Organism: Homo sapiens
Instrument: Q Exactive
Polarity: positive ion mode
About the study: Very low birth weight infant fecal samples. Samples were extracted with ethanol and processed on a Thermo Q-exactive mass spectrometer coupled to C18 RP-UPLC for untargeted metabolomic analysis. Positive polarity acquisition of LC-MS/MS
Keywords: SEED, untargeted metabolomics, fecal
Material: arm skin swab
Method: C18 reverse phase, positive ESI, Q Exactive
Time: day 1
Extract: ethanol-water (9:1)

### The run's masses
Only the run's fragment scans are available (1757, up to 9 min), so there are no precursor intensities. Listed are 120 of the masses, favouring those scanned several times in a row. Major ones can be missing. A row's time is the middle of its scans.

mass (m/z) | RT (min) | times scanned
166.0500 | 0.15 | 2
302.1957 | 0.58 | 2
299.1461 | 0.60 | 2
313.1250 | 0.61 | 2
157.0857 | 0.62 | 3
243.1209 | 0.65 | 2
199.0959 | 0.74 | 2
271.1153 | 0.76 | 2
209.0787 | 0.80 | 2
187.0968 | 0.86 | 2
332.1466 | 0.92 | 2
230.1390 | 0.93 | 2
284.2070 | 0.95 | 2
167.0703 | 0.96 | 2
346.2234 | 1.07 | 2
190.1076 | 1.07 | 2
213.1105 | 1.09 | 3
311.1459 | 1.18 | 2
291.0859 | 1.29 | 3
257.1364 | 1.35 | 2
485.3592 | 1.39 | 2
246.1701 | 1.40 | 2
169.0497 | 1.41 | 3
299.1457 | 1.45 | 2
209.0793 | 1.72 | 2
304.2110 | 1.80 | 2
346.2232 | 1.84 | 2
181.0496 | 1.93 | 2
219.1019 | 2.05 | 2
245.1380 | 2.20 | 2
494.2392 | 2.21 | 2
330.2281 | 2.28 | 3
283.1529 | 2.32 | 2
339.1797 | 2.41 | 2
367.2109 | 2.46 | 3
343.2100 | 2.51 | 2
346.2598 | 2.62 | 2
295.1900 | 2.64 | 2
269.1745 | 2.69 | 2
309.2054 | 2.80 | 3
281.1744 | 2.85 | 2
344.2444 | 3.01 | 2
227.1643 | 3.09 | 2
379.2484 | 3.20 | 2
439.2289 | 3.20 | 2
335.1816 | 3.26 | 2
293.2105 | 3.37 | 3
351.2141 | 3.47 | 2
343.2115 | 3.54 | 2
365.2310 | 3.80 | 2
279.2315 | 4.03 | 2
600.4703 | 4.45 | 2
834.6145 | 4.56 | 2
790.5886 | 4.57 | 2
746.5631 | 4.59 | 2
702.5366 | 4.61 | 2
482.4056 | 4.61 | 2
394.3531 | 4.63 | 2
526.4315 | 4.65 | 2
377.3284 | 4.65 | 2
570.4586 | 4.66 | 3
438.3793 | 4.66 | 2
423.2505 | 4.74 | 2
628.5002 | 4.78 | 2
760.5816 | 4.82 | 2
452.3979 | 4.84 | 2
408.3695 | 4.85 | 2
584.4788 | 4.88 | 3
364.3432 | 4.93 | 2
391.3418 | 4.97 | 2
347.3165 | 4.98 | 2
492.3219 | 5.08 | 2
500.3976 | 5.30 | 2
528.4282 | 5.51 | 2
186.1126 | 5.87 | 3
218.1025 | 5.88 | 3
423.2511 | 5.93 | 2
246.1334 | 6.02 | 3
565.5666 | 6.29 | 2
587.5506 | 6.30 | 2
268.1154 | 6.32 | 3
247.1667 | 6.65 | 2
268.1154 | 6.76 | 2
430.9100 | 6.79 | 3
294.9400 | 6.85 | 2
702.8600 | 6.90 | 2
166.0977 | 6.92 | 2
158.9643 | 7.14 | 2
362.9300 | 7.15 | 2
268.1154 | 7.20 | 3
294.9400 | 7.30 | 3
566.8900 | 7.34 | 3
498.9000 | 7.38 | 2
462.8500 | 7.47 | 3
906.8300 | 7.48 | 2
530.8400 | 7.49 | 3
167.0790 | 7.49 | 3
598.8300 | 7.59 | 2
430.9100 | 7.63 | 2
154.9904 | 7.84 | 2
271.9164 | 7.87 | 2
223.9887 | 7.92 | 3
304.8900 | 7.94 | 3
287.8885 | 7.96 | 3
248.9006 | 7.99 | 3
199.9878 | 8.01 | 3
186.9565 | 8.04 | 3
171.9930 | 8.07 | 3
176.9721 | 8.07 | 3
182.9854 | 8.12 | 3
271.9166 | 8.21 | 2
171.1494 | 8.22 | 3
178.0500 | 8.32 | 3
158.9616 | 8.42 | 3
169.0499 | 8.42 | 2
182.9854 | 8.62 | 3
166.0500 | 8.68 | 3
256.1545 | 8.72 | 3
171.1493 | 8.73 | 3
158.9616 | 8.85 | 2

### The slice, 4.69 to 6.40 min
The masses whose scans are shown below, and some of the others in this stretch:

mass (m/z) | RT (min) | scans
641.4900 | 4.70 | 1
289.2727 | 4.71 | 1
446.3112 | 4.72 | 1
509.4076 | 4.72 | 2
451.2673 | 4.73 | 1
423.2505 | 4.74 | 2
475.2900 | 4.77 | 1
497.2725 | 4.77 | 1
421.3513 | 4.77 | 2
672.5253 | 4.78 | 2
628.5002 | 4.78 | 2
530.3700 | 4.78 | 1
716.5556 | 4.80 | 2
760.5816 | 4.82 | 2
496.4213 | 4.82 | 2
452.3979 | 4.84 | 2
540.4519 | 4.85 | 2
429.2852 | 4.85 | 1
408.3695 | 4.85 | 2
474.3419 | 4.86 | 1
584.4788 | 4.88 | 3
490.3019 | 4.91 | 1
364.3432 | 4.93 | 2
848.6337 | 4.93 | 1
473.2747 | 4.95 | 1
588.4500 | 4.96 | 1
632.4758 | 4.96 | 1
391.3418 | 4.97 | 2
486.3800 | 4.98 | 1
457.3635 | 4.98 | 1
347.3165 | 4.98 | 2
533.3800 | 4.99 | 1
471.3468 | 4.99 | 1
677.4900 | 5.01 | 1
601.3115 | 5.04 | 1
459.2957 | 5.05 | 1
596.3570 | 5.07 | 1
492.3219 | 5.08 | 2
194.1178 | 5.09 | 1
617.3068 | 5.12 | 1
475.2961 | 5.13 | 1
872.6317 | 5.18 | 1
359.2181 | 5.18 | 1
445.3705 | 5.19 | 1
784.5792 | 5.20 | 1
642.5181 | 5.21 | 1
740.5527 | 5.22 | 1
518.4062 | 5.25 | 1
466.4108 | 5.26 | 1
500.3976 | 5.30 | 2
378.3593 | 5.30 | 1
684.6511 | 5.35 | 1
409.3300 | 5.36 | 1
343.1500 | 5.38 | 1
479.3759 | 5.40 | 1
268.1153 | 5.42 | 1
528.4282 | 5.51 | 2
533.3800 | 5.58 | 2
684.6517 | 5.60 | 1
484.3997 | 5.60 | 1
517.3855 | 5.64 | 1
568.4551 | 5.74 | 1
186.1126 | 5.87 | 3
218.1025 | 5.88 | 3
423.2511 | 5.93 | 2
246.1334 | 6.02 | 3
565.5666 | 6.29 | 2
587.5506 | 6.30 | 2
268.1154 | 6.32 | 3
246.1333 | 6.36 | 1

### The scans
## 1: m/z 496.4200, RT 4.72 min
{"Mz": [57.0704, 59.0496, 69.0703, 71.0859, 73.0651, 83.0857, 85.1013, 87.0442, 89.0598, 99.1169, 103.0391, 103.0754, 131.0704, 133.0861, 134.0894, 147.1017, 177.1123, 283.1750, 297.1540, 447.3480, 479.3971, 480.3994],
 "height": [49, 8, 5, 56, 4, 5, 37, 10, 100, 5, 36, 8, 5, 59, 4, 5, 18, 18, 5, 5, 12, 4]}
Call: Ion C26H58NO7+, likely [M+NH4]+ of C26H54O7; structure open. Confidence 0.99.
Structure candidates for C26H54O7 [M+NH4]+, most likely first: 3,6,9,12,15,18-Hexaoxadotriacontan-1-ol, CCCCCCCCCCCCCCOCCOCCOCCOCCOCCOCCO 0.48; not listed 0.52
Assigned peaks: 57.0704 C4H9+; 59.0496 C3H7O+; 69.0703 C5H9+; 71.0859 C5H11+; 73.0651 C4H9O+; 83.0857 C6H11+; 85.1013 C6H13+; 87.0442 C4H7O2+; 99.1169 C7H15+; 103.0391 C4H7O3+; 103.0754 C5H11O2+; 131.0704 C6H11O3+; 147.1017 C7H15O3+; 283.1750 C12H27O7+; 479.3971 C26H55O7+ loss of NH3

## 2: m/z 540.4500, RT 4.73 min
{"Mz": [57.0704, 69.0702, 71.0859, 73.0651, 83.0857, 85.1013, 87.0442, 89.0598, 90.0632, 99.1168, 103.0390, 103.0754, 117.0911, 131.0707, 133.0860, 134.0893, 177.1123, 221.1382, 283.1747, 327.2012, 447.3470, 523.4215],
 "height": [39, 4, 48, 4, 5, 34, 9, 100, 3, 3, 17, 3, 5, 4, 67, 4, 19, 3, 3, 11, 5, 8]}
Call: Ion C28H62NO8+, likely [M+NH4]+ of C28H58O8; structure open. Confidence 0.99.
Structure candidates for C28H58O8 [M+NH4]+, most likely first: CCCCCCCCCCCCCCOCCOCCOCCOCCOCCOCCOCCO 0.48; not listed 0.52
Assigned peaks: 57.0704 C4H9+; 69.0702 C5H9+; 71.0859 C5H11+; 73.0651 C4H9O+; 83.0857 C6H11+; 85.1013 C6H13+; 87.0442 C4H7O2+; 103.0390 C4H7O3+; 117.0911 C6H13O2+; 327.2012 C14H31O8+; 523.4215 C28H59O8+ loss of NH3

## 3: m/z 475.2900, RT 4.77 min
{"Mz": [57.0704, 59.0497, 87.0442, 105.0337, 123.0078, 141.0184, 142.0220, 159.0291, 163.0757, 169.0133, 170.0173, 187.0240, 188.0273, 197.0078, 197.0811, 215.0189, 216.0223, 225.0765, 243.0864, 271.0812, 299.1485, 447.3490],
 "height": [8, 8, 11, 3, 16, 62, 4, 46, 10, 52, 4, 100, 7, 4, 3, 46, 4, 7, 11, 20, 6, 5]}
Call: Ion C24H43O9+, likely [M+H]+ of C24H42O9; structure open. Confidence 0.94. Class: Carboxylic acids and derivatives.
Assigned peaks: 57.0704 C4H9+; 59.0497 C3H7O+; 87.0442 C4H7O2+; 141.0184 C6H5O4+; 159.0291 C6H7O5+; 163.0757 C10H11O2+; 169.0133 C7H5O5+; 187.0240 C7H7O6+; 197.0078 C8H5O6+; 215.0189 C8H7O7+; 225.0765 C11H13O5+; 243.0864 C11H15O6+; 299.1485 C15H23O6+

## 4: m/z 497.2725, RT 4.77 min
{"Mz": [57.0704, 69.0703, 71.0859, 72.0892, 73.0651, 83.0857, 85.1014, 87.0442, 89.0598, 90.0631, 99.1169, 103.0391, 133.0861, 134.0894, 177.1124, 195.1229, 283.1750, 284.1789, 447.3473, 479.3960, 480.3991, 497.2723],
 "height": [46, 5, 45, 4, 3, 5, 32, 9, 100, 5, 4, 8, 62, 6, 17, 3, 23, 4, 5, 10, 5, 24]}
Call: Elutes with scan 3, and the two masses fit one molecule, C24H42O9, as [M+H]+ there and [M+Na]+ here. The ion is then C24H42NaO9+.
Assigned peaks: 57.0704 C4H9+; 69.0703 C5H9+; 71.0859 C5H11+; 83.0857 C6H11+; 85.1014 C6H13+; 87.0442 C4H7O2+; 89.0598 C4H9O2+; 99.1169 C7H15+; 103.0391 C4H7O3+; 133.0861 C6H13O3+; 177.1124 C8H17O4+; 283.1750 C12H27O7+; 497.2723 C24H42NaO9+ (precursor)

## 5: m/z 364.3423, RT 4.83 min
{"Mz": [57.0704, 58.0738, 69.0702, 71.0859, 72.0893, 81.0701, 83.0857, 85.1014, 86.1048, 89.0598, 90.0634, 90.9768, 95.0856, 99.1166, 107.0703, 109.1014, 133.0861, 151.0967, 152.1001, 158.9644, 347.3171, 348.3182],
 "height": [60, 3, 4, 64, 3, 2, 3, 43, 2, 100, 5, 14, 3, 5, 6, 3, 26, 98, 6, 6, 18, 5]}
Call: Ion C20H46NO4+, likely [M+NH4]+ of C20H42O4; structure open. Confidence 0.98. Class: Organooxygen compounds.
Structure candidates for C20H42O4 [M+NH4]+, most likely first: 2-[2-(2-tetradecoxyethoxy)ethoxy]ethanol, CCCCCCCCCCCCCCOCCOCCOCCO 0.44; not listed 0.56
Assigned peaks: 57.0704 C4H9+; 71.0859 C5H11+; 85.1014 C6H13+; 99.1166 C7H15+; 107.0703 C4H11O3+; 151.0967 C6H15O4+; 347.3171 C20H43O4+ loss of NH3

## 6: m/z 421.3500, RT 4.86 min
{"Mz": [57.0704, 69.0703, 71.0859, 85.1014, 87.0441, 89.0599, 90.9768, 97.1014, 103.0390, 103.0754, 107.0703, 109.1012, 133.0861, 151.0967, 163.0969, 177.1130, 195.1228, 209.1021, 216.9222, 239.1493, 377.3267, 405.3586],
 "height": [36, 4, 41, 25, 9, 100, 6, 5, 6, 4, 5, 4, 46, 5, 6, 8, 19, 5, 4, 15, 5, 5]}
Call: Ion C23H49O6+, likely [M+H]+ of C23H48O6; structure open. Confidence 0.97. Class: Organooxygen compounds.
Structure candidates for C23H48O6 [M+H]+, most likely first: 2-[2-[2-[2-(2-tridecoxyethoxy)ethoxy]ethoxy]ethoxy]ethanol, CCCCCCCCCCCCCOCCOCCOCCOCCOCCO 0.48; not listed 0.52
Assigned peaks: 57.0704 C4H9+; 69.0703 C5H9+; 71.0859 C5H11+; 85.1014 C6H13+; 87.0441 C4H7O2+; 97.1014 C7H13+; 103.0390 C4H7O3+; 107.0703 C4H11O3+; 109.1012 C8H13+; 151.0967 C6H15O4+; 163.0969 C7H15O4+; 195.1228 C8H19O5+; 209.1021 C8H17O6+; 239.1493 C10H23O6+; 377.3267 C21H45O5+ loss of C2H4O

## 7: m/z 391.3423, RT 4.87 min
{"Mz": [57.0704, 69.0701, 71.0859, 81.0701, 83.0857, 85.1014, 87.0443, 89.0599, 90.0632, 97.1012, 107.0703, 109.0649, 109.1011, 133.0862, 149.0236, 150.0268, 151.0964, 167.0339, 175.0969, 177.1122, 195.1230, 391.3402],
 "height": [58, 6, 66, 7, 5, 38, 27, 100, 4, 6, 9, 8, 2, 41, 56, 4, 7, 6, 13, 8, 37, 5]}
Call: Level 3: related to the [M+H]+ ion of 3,6,9,12-Tetraoxatetracosan-1-ol, CCCCCCCCCCCCOCCOCCOCCOCCO, with +C2H4 (+28.0313 Da). Formula C22H46O5, [M+H]+. Probably C2H4 more (chain two carbons longer, or two methyls); the site is not known. The link is tentative.
Assigned peaks: 57.0704 C4H9+; 69.0701 C5H9+; 71.0859 C5H11+; 83.0857 C6H11+; 85.1014 C6H13+; 87.0443 C4H7O2+; 97.1012 C7H13+; 107.0703 C4H11O3+; 151.0964 C6H15O4+; 195.1230 C8H19O5+; 391.3402 C22H47O5+ (precursor)

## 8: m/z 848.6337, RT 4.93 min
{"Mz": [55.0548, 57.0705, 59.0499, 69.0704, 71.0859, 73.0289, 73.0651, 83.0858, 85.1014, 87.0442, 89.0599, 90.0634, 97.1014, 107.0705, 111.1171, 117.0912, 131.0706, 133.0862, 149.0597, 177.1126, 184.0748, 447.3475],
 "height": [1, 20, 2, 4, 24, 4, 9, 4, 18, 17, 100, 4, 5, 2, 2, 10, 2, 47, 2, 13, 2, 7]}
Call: Ion C42H90NO15+, likely [M+NH4]+ of C42H86O15; structure open. Confidence 0.96. Class: Organooxygen compounds.
Assigned peaks: 57.0705 C4H9+; 71.0859 C5H11+; 73.0289 C3H5O2+; 73.0651 C4H9O+; 83.0858 C6H11+; 85.1014 C6H13+; 87.0442 C4H7O2+; 89.0599 C4H9O2+; 97.1014 C7H13+; 117.0912 C6H13O2+; 133.0862 C6H13O3+; 177.1126 C8H17O4+; 447.3475 C28H47O4+

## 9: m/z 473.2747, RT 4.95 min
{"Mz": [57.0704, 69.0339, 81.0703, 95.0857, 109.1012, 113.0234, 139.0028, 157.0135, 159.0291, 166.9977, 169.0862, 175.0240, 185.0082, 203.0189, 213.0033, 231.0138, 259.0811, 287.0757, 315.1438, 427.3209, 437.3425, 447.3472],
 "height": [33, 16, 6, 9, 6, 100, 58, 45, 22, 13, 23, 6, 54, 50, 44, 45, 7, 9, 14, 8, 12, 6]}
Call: Ion C24H41O9+, likely [M+H]+ of C24H40O9; structure open. Confidence 0.97. Class: Carboxylic acids and derivatives.
Structure candidates for C24H40O9 [M+H]+, most likely first: tetrabutyl oxolane-2,3,4,5-tetracarboxylate, CCCCOC(=O)C1OC(C(=O)OCCCC)C(C(=O)OCCCC)C1C(=O)OCCCC 0.07; tetrakis(2-methylpropyl) oxolane-2,3,4,5-tetracarboxylate, CC(C)COC(=O)C1OC(C(=O)OCC(C)C)C(C(=O)OCC(C)C)C1C(=O)OCC(C)C 0.03; not listed 0.90
Assigned peaks: 57.0704 C4H9+; 69.0339 C4H5O+; 81.0703 C6H9+; 95.0857 C7H11+; 109.1012 C8H13+; 113.0234 C5H5O3+; 157.0135 C6H5O5+; 159.0291 C6H7O5+; 169.0862 C9H13O3+; 175.0240 C6H7O6+; 185.0082 C7H5O6+; 203.0189 C7H7O7+; 213.0033 C8H5O7+; 231.0138 C8H7O8+; 259.0811 C11H15O7+; 287.0757 C12H15O8+; 315.1438 C15H23O7+

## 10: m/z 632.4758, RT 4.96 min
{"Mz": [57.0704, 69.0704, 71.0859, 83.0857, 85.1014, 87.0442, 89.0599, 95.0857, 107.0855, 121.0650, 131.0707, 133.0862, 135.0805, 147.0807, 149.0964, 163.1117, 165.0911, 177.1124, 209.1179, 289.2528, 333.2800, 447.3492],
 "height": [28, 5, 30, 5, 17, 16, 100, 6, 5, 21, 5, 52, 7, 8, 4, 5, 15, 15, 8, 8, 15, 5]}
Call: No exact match. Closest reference: Nonoxynol-9, CCCCCCCCCc1ccc(OCCOCCOCCOCCOCCOCCOCCOCCOCCO)cc1 ([M+NH4]+ 634.4525), shifted by -1.9793 (+CH2 -O). Formula C34H62O9, [M+NH4]+. The formula is firmer than the structure.
Assigned peaks: 57.0704 C4H9+; 71.0859 C5H11+; 85.1014 C6H13+; 87.0442 C4H7O2+; 121.0650 C8H9O+; 131.0707 C6H11O3+; 135.0805 C9H11O+; 147.0807 C10H11O+; 149.0964 C10H13O+; 163.1117 C11H15O+; 165.0911 C10H13O2+; 209.1179 C12H17O3+; 289.2528 C20H33O+; 333.2800 C22H37O2+

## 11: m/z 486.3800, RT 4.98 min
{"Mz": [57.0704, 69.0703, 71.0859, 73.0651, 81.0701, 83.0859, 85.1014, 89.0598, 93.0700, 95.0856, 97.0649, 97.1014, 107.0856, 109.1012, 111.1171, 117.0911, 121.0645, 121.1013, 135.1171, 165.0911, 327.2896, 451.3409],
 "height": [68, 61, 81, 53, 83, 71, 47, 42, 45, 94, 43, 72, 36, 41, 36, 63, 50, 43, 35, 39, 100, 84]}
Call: Ion C27H52NO6+, likely [M+NH4]+ of C27H48O6; structure open. Confidence 0.92.
Assigned peaks: 57.0704 C4H9+; 69.0703 C5H9+; 71.0859 C5H11+; 73.0651 C4H9O+; 81.0701 C6H9+; 83.0859 C6H11+; 85.1014 C6H13+; 93.0700 C7H9+; 95.0856 C7H11+; 97.0649 C6H9O+; 97.1014 C7H13+; 107.0856 C8H11+; 109.1012 C8H13+; 111.1171 C8H15+; 117.0911 C6H13O2+; 121.0645 C8H9O+; 121.1013 C9H13+; 135.1171 C10H15+; 165.0911 C10H13O2+; 327.2896 C20H39O3+; 451.3409 C27H47O5+ loss of H2O + NH3

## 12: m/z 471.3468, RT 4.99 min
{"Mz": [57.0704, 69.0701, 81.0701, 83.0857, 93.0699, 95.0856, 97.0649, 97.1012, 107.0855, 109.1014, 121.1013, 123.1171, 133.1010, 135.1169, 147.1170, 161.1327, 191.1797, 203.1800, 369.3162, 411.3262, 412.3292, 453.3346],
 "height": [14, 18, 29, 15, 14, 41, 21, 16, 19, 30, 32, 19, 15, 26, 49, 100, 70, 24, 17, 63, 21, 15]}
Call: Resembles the [M+H]+ spectrum of Ursolic acid 3-acetate (CC(=O)OC1CCC2(C)C(CCC3(C)C2CC=C2C4C(C)C(C)CCC4(C(=O)O)CCC23C)C1(C)C, m/z 499.3782); the precursor differs by -C2H4. So [M+H]+ of C30H46O4. The link is tentative.
Assigned peaks: 69.0701 C5H9+; 81.0701 C6H9+; 83.0857 C6H11+; 93.0699 C7H9+; 95.0856 C7H11+; 97.1012 C7H13+; 107.0855 C8H11+; 109.1014 C8H13+; 121.1013 C9H13+; 123.1171 C9H15+; 133.1010 C10H13+; 135.1169 C10H15+; 147.1170 C11H15+; 161.1327 C12H17+; 191.1797 C14H23+; 203.1800 C15H23+; 411.3262 C28H43O2+ loss of C2H4O2

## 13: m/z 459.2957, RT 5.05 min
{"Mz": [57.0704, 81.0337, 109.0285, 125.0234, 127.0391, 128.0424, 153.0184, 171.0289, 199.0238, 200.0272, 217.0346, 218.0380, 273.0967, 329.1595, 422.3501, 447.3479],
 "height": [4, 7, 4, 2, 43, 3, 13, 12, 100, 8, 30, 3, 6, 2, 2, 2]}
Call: Ion C24H43O8+, likely [M+H]+ of C24H42O8; structure open. Confidence 0.96. Class: Carboxylic acids and derivatives.
Structure candidates for C24H42O8 [M+H]+, most likely first: tetrabutyl butane-1,2,3,4-tetracarboxylate, CCCCOC(=O)CC(C(=O)OCCCC)C(CC(=O)OCCCC)C(=O)OCCCC 0.37; tetrakis(2-methylpropyl) butane-1,2,3,4-tetracarboxylate, CC(C)COC(=O)CC(C(=O)OCC(C)C)C(CC(=O)OCC(C)C)C(=O)OCC(C)C 0.13; tetrabutan-2-yl butane-1,2,3,4-tetracarboxylate, CCC(C)OC(=O)CC(C(=O)OC(C)CC)C(CC(=O)OC(C)CC)C(=O)OC(C)CC 0.04; tetratert-butyl butane-1,2,3,4-tetracarboxylate, CC(C)(C)OC(=O)CC(C(=O)OC(C)(C)C)C(CC(=O)OC(C)(C)C)C(=O)OC(C)(C)C 0.03; not listed 0.43
Assigned peaks: 57.0704 C4H9+; 81.0337 C5H5O+; 127.0391 C6H7O3+; 153.0184 C7H5O4+; 171.0289 C7H7O5+; 199.0238 C8H7O6+; 217.0346 C8H9O7+; 273.0967 C12H17O7+

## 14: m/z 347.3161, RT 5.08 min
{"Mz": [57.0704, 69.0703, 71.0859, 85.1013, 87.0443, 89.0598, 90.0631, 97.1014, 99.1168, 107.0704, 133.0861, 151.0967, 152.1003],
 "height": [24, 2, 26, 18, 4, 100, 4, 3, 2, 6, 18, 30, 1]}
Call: This mass peaks at the same time as that of scan 5, and together they fit one molecule, C20H42O4, as [M+NH4]+ there and [M+H]+ here. Likely 2-[2-(2-tetradecoxyethoxy)ethoxy]ethanol, CCCCCCCCCCCCCCOCCOCCOCCO or a close isomer (C20H42O4, [M+H]+). Confidence 0.71. Class: Organooxygen compounds.
Assigned peaks: 57.0704 C4H9+; 71.0859 C5H11+; 85.1013 C6H13+; 107.0704 C4H11O3+; 151.0967 C6H15O4+

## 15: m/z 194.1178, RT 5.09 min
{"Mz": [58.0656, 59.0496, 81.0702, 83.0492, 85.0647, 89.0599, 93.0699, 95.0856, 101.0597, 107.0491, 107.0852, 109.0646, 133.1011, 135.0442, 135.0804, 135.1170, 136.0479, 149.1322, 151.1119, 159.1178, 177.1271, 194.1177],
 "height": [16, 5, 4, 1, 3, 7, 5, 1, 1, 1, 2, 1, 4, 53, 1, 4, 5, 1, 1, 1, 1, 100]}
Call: Composition C11H16NO2+; not identified further. Confidence 1.00.
Structure candidates for C11H16NO2 [M]+, most likely first: (4-carboxyphenyl)methyl-trimethylazanium, C[N+](C)(C)Cc1ccc(C(=O)O)cc1 0.15; not listed 0.85
Assigned peaks: 58.0656 C3H8N+; 59.0496 C3H7O+; 81.0702 C6H9+; 85.0647 C5H9O+; 93.0699 C7H9+; 133.1011 C10H13+ loss of CH3NO2; 135.0442 C8H7O2+ loss of C3H9N; 135.1170 C10H15+ loss of CHNO2; 194.1177 C11H16NO2+ (precursor)

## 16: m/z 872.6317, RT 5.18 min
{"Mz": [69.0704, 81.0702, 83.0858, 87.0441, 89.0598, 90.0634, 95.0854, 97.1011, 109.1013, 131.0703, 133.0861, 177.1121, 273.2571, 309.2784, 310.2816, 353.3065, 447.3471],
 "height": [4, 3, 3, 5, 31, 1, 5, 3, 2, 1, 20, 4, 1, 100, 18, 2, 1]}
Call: Ion C44H90NO15+, likely [M+NH4]+ of C44H86O15; structure open. Confidence 0.92.
Structure candidates for C44H86O15 [M+NH4]+, most likely first: CCCCCCCCC=CCCCCCCCC(=O)OCCOCCOCCOCCOCCOCCOCCOCCOCCOCCOCCOCCOCCO (in silico) 0.20; not listed 0.80
Assigned peaks: 87.0441 C4H7O2+; 89.0598 C4H9O2+; 95.0854 C7H11+; 133.0861 C6H13O3+; 177.1121 C8H17O4+; 309.2784 C20H37O2+

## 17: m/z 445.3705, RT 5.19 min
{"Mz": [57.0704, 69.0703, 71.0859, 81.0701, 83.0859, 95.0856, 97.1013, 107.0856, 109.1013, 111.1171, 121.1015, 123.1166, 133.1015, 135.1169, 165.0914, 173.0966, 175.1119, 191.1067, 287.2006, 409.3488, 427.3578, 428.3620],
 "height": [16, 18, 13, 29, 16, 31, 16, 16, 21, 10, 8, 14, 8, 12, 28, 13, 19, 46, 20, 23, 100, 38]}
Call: Ion C29H49O3+, likely [M+H]+ of C29H48O3; structure open. Confidence 0.97.
Assigned peaks: 57.0704 C4H9+; 69.0703 C5H9+; 71.0859 C5H11+; 81.0701 C6H9+; 83.0859 C6H11+; 95.0856 C7H11+; 97.1013 C7H13+; 107.0856 C8H11+; 109.1013 C8H13+; 111.1171 C8H15+; 121.1015 C9H13+; 123.1166 C9H15+; 133.1015 C10H13+; 135.1169 C10H15+; 165.0914 C10H13O2+; 173.0966 C12H13O+; 175.1119 C12H15O+; 191.1067 C12H15O2+; 287.2006 C19H27O2+; 409.3488 C29H45O+ loss of 2 H2O; 427.3578 C29H47O2+ loss of H2O

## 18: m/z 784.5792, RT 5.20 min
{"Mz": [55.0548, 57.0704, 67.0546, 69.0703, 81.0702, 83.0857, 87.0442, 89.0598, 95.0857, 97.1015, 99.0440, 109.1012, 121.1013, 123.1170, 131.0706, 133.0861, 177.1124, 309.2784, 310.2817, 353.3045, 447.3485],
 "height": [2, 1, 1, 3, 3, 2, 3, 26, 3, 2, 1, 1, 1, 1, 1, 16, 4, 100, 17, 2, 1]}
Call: Ion C40H82NO13+, likely [M+NH4]+ of C40H78O13; structure open. Confidence 0.98.
Structure candidates for C40H78O13 [M+NH4]+, most likely first: CCCCCCCCC=CCCCCCCCC(=O)OCCOCCOCCOCCOCCOCCOCCOCCOCCOCCOCCO (in silico) 0.20; not listed 0.80
Assigned peaks: 89.0598 C4H9O2+; 133.0861 C6H13O3+; 309.2784 C20H37O2+

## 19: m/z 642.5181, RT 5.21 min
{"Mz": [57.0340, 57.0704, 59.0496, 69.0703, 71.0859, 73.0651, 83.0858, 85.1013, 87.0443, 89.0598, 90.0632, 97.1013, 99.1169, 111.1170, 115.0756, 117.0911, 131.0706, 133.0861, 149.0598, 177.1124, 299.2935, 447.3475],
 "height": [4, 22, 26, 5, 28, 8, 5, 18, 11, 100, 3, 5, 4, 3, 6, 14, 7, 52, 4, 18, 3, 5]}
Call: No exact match. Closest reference: Polidocanol, CCCCCCCCCCCCOCCOCCOCCOCCOCCOCCOCCOCCOCCO ([M+NH4]+ 600.4681), shifted by +42.0470 (+C3H6). Formula C33H68O10, [M+NH4]+. Likely change: C3H6 more (longer chain). The scaffold is a hypothesis.
Assigned peaks: 57.0704 C4H9+; 69.0703 C5H9+; 71.0859 C5H11+; 73.0651 C4H9O+; 83.0858 C6H11+; 85.1013 C6H13+; 87.0443 C4H7O2+; 89.0598 C4H9O2+; 97.1013 C7H13+; 99.1169 C7H15+; 111.1170 C8H15+; 117.0911 C6H13O2+; 131.0706 C6H11O3+; 133.0861 C6H13O3+; 177.1124 C8H17O4+; 299.2935 C19H39O2+

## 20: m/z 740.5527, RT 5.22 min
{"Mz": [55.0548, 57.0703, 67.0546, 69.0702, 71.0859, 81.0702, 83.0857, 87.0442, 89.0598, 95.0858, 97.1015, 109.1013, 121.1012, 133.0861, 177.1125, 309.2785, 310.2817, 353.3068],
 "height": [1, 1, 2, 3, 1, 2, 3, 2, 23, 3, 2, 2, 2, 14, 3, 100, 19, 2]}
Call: Ion C38H78NO12+, likely [M+NH4]+ of C38H74O12; structure open. Confidence 1.00. Class: Fatty Acyls.
Structure candidates for C38H74O12 [M+NH4]+, most likely first: CCCCCCCCC=CCCCCCCCC(=O)OCCOCCOCCOCCOCCOCCOCCOCCOCCOCCO (in silico) 0.22; not listed 0.78
Assigned peaks: 89.0598 C4H9O2+; 133.0861 C6H13O3+; 309.2785 C20H37O2+

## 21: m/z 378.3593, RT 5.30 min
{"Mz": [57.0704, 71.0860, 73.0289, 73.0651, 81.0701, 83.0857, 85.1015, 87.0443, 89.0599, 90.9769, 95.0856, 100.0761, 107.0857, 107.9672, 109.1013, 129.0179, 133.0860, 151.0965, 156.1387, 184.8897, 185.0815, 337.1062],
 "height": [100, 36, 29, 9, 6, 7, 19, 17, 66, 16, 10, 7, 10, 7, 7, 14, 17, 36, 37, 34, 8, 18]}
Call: Composition C21H48NO4+; not identified further. Confidence 0.98. Class: Organooxygen compounds.
Assigned peaks: 57.0704 C4H9+; 71.0860 C5H11+; 73.0289 C3H5O2+; 73.0651 C4H9O+; 81.0701 C6H9+; 83.0857 C6H11+; 85.1015 C6H13+; 87.0443 C4H7O2+; 95.0856 C7H11+; 107.0857 C8H11+; 109.1013 C8H13+; 151.0965 C6H15O4+; 156.1387 C9H18NO+

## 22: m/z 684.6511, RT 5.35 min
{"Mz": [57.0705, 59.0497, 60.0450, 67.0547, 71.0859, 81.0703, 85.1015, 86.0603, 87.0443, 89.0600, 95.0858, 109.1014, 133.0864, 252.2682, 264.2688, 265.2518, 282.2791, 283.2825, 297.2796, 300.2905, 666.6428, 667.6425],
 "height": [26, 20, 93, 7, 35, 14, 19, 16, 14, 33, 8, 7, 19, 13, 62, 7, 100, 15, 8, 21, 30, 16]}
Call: Ion C42H86NO5+, likely [M+H]+ of C42H85NO5; structure open. Confidence 0.96. Class: Sphingolipids.
Assigned peaks: 57.0705 C4H9+; 59.0497 C3H7O+; 60.0450 C2H6NO+; 67.0547 C5H7+; 71.0859 C5H11+; 81.0703 C6H9+; 85.1015 C6H13+; 86.0603 C4H8NO+; 87.0443 C4H7O2+; 95.0858 C7H11+; 109.1014 C8H13+; 252.2682 C17H34N+; 264.2688 C18H34N+; 265.2518 C18H33O+; 282.2791 C18H36NO+; 297.2796 C19H37O2+; 300.2905 C18H38NO2+; 666.6428 C42H84NO4+ loss of H2O

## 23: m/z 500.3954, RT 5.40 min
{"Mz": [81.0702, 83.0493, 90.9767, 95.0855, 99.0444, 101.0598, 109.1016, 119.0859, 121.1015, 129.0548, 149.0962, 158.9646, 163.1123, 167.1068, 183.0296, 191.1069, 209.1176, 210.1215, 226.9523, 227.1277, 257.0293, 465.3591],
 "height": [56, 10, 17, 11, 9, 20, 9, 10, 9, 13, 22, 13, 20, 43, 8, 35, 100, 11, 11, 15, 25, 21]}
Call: Ion C28H54NO6+, likely [M+NH4]+ of C28H50O6; structure open. Confidence 0.95.
Assigned peaks: 81.0702 C6H9+; 83.0493 C5H7O+; 95.0855 C7H11+; 99.0444 C5H7O2+; 101.0598 C5H9O2+; 109.1016 C8H13+; 119.0859 C9H11+; 121.1015 C9H13+; 129.0548 C6H9O3+; 149.0962 C10H13O+; 163.1123 C11H15O+; 167.1068 C10H15O2+; 183.0296 C8H7O5+; 191.1069 C12H15O2+; 209.1176 C12H17O3+; 227.1277 C12H19O4+; 465.3591 C28H49O5+ loss of H2O + NH3

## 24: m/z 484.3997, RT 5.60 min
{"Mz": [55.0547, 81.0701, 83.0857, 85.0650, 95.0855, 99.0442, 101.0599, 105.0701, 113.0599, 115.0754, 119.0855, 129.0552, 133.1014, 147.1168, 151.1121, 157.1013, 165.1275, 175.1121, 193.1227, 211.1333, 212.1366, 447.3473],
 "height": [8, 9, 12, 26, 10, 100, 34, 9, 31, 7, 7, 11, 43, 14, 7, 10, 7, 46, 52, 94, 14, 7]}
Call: Ion C28H54NO5+, likely [M+NH4]+ of C28H50O5; structure open. Confidence 0.96.
Assigned peaks: 55.0547 C4H7+; 81.0701 C6H9+; 83.0857 C6H11+; 85.0650 C5H9O+; 95.0855 C7H11+; 99.0442 C5H7O2+; 101.0599 C5H9O2+; 105.0701 C8H9+; 113.0599 C6H9O2+; 115.0754 C6H11O2+; 119.0855 C9H11+; 129.0552 C6H9O3+; 133.1014 C10H13+; 147.1168 C11H15+; 151.1121 C10H15O+; 157.1013 C12H13+; 165.1275 C11H17O+; 175.1121 C12H15O+; 193.1227 C12H17O2+; 211.1333 C12H19O3+

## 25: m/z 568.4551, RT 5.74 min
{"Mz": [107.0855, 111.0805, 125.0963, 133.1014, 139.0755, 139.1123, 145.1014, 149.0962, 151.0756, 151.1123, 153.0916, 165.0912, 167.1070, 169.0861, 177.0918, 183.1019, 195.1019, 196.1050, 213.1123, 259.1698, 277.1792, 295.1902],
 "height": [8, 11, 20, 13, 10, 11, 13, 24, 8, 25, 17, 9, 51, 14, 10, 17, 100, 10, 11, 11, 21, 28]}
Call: Ion C33H62NO6+, likely [M+NH4]+ of C33H58O6; structure open. Confidence 0.98.
Assigned peaks: 107.0855 C8H11+; 111.0805 C7H11O+; 125.0963 C8H13O+; 133.1014 C10H13+; 139.0755 C8H11O2+; 139.1123 C9H15O+; 145.1014 C11H13+; 149.0962 C10H13O+; 151.0756 C9H11O2+; 151.1123 C10H15O+; 153.0916 C9H13O2+; 165.0912 C10H13O2+; 167.1070 C10H15O2+; 169.0861 C9H13O3+; 177.0918 C11H13O2+; 183.1019 C10H15O3+; 195.1019 C11H15O3+; 213.1123 C11H17O4+; 259.1698 C17H23O2+; 277.1792 C17H25O3+; 295.1902 C17H27O4+

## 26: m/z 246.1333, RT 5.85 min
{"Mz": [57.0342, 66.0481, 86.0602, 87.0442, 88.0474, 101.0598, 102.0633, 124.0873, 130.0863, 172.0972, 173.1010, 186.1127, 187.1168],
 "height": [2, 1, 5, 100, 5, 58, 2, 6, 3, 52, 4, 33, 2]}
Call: Ion C11H20NO5+, likely [M+H]+ of C11H19NO5; structure open. Confidence 0.92.
Structure candidates for C11H19NO5 [M+H]+, most likely first: CCC(=O)OCCN(CCOC(C)=O)C(C)=O (in silico) 0.14; CCC(=O)N(CCOC(C)=O)CCOC(C)=O (in silico) 0.05; not listed 0.81
Assigned peaks: 86.0602 C4H8NO+; 87.0442 C4H7O2+; 101.0598 C5H9O2+; 172.0972 C8H14NO3+ loss of C3H6O2; 186.1127 C9H16NO3+ loss of C2H4O2

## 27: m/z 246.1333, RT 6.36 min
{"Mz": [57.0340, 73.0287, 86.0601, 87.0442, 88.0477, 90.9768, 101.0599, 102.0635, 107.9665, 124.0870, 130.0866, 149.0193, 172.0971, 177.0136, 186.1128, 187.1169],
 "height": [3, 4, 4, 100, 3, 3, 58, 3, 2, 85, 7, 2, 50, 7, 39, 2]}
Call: Ion C11H20NO5+, likely [M+H]+ of C11H19NO5; structure open. Confidence 0.92. Class: Carboxylic acids and derivatives.
Structure candidates for C11H19NO5 [M+H]+, most likely first: CCC(=O)OCCN(CCOC(C)=O)C(C)=O (in silico) 0.14; CCC(=O)N(CCOC(C)=O)CCOC(C)=O (in silico) 0.05; not listed 0.81
Assigned peaks: 87.0442 C4H7O2+; 101.0599 C5H9O2+; 130.0866 C6H12NO2+; 172.0971 C8H14NO3+ loss of C3H6O2; 186.1128 C9H16NO3+ loss of C2H4O2

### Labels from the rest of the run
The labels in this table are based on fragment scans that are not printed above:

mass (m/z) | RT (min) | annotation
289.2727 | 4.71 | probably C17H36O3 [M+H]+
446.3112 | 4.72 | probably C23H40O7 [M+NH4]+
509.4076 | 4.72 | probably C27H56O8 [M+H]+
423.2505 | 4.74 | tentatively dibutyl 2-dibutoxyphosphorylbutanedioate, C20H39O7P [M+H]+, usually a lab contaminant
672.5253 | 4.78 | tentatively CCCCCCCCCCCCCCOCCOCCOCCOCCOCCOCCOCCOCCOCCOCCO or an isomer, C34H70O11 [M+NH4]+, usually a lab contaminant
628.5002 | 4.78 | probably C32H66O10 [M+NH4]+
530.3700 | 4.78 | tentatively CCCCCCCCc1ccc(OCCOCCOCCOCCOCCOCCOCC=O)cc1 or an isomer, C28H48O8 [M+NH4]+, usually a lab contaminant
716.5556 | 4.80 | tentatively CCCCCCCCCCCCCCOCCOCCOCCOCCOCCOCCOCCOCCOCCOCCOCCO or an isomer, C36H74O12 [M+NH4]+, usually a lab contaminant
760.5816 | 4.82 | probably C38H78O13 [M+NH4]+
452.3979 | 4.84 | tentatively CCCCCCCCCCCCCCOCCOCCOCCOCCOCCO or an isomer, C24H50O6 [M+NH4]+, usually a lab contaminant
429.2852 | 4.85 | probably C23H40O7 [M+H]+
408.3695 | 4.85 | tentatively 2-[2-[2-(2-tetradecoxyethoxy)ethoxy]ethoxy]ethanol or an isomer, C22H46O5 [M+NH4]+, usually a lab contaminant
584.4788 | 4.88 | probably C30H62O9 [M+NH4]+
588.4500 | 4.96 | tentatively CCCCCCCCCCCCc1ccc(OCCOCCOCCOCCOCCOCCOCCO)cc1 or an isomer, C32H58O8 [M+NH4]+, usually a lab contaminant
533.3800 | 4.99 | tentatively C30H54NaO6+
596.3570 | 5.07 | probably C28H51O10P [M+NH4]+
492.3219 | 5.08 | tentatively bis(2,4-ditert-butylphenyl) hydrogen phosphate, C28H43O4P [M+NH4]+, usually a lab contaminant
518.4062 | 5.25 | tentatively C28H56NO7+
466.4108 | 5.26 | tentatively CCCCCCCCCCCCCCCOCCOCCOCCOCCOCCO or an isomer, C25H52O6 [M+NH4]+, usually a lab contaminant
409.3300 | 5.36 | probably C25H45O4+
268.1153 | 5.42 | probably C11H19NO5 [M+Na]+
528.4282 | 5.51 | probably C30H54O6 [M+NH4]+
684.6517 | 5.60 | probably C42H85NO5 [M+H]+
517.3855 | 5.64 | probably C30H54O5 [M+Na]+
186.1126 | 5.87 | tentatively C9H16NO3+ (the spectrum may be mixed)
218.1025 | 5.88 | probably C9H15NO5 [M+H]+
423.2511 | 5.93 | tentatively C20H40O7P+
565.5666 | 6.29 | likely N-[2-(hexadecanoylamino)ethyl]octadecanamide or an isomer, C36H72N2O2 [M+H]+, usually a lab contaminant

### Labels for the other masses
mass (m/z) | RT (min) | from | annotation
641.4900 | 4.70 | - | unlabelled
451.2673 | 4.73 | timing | probably [M+Na]+ of the molecule that gives 446.3112 (C23H40O7)
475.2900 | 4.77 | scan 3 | probably C24H42O9 [M+H]+
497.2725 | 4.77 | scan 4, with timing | probably [M+Na]+ of the molecule that gives 475.2900 (C24H42O9)
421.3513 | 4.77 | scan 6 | probably C23H48O6 [M+H]+
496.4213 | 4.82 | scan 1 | probably C26H54O7 [M+NH4]+
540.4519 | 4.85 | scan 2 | probably C28H58O8 [M+NH4]+
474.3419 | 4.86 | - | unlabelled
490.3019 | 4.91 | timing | probably [M+NH4]+ of the molecule that gives 473.2747 (C24H40O9)
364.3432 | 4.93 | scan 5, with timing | probably [M+NH4]+ of the molecule that gives 347.3165 (likely 2-[2-(2-tetradecoxyethoxy)ethoxy]ethanol or an isomer), usually a lab contaminant
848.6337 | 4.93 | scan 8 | probably C42H86O15 [M+NH4]+
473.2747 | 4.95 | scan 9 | probably C24H40O9 [M+H]+
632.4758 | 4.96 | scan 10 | probably C34H62O9 [M+NH4]+
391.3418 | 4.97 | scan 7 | probably C22H46O5 [M+H]+
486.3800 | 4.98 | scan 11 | probably C27H48O6 [M+NH4]+
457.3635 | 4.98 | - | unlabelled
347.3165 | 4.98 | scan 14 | likely 2-[2-(2-tetradecoxyethoxy)ethoxy]ethanol or an isomer, C20H42O4 [M+H]+, usually a lab contaminant
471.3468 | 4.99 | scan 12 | probably C30H46O4 [M+H]+
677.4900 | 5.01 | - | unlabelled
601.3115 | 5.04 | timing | probably [M+Na]+ of the molecule that gives 596.3570 (C28H51O10P)
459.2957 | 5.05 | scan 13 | probably C24H42O8 [M+H]+
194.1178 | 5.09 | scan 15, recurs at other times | C11H16NO2+ (perhaps background, or a peak's tail)
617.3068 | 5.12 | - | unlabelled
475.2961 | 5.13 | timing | probably [M+H]+ of the molecule that gives 492.3219 (C28H43O4P), usually a lab contaminant
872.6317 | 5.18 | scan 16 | probably C44H86O15 [M+NH4]+, in a PEG-type series, so probably a contaminant
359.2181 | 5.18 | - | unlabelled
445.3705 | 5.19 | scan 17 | probably C29H48O3 [M+H]+
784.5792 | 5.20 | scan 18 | probably C40H78O13 [M+NH4]+, in a PEG-type series, so probably a contaminant
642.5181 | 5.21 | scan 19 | probably C33H68O10 [M+NH4]+
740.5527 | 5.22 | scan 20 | probably C38H74O12 [M+NH4]+, in a PEG-type series, so probably a contaminant
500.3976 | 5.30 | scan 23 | probably C28H50O6 [M+NH4]+
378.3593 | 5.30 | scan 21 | C21H48NO4+
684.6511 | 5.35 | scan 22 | probably C42H85NO5 [M+H]+
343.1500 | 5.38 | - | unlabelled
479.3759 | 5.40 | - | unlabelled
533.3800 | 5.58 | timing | probably [M+Na]+ of the molecule that gives 528.4282 (C30H54O6)
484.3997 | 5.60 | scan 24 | probably C28H50O5 [M+NH4]+
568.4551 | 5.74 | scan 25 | probably C33H58O6 [M+NH4]+
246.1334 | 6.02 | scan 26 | probably C11H19NO5 [M+H]+
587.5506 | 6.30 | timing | probably [M+Na]+ of the molecule that gives 565.5666 (likely N-[2-(hexadecanoylamino)ethyl]octadecanamide or an isomer), usually a lab contaminant
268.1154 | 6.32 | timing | probably [M+Na]+ of the molecule that gives 246.1333 (C11H19NO5)
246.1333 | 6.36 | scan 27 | probably C11H19NO5 [M+H]+

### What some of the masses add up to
- At 4.72 min, 2 masses probably come from one molecule, C23H40O7: 446.3112 [M+NH4]+ and 451.2673 [M+Na]+.
- At 4.77 min, 2 masses probably come from one molecule, C24H42O9: 475.2900 [M+H]+ and 497.2725 [M+Na]+.
- At 4.95 min, 2 masses probably come from one molecule, C24H40O9: 473.2747 [M+H]+ and 490.3019 [M+NH4]+.
- At 4.98 min, 2 masses probably come from one molecule, likely 2-[2-(2-tetradecoxyethoxy)ethoxy]ethanol or an isomer (C20H42O4), usually a lab contaminant: 347.3165 [M+H]+ and 364.3432 [M+NH4]+.
- At 5.07 min, 2 masses probably come from one molecule, C28H51O10P: 596.3570 [M+NH4]+ and 601.3115 [M+Na]+.
- At 5.08 min, 2 masses probably come from one molecule, tentatively bis(2,4-ditert-butylphenyl) hydrogen phosphate (C28H43O4P), usually a lab contaminant: 492.3219 [M+NH4]+ and 475.2961 [M+H]+.
- At 5.51 min, 2 masses probably come from one molecule, C30H54O6: 528.4282 [M+NH4]+ and 533.3800 [M+Na]+.
- At 6.29 min, 2 masses probably come from one molecule, likely N-[2-(hexadecanoylamino)ethyl]octadecanamide or an isomer (C36H72N2O2), usually a lab contaminant: 565.5666 [M+H]+ and 587.5506 [M+Na]+.
- At 6.36 min, 2 masses probably come from one molecule, C11H19NO5: 246.1333 [M+H]+ and 268.1154 [M+Na]+.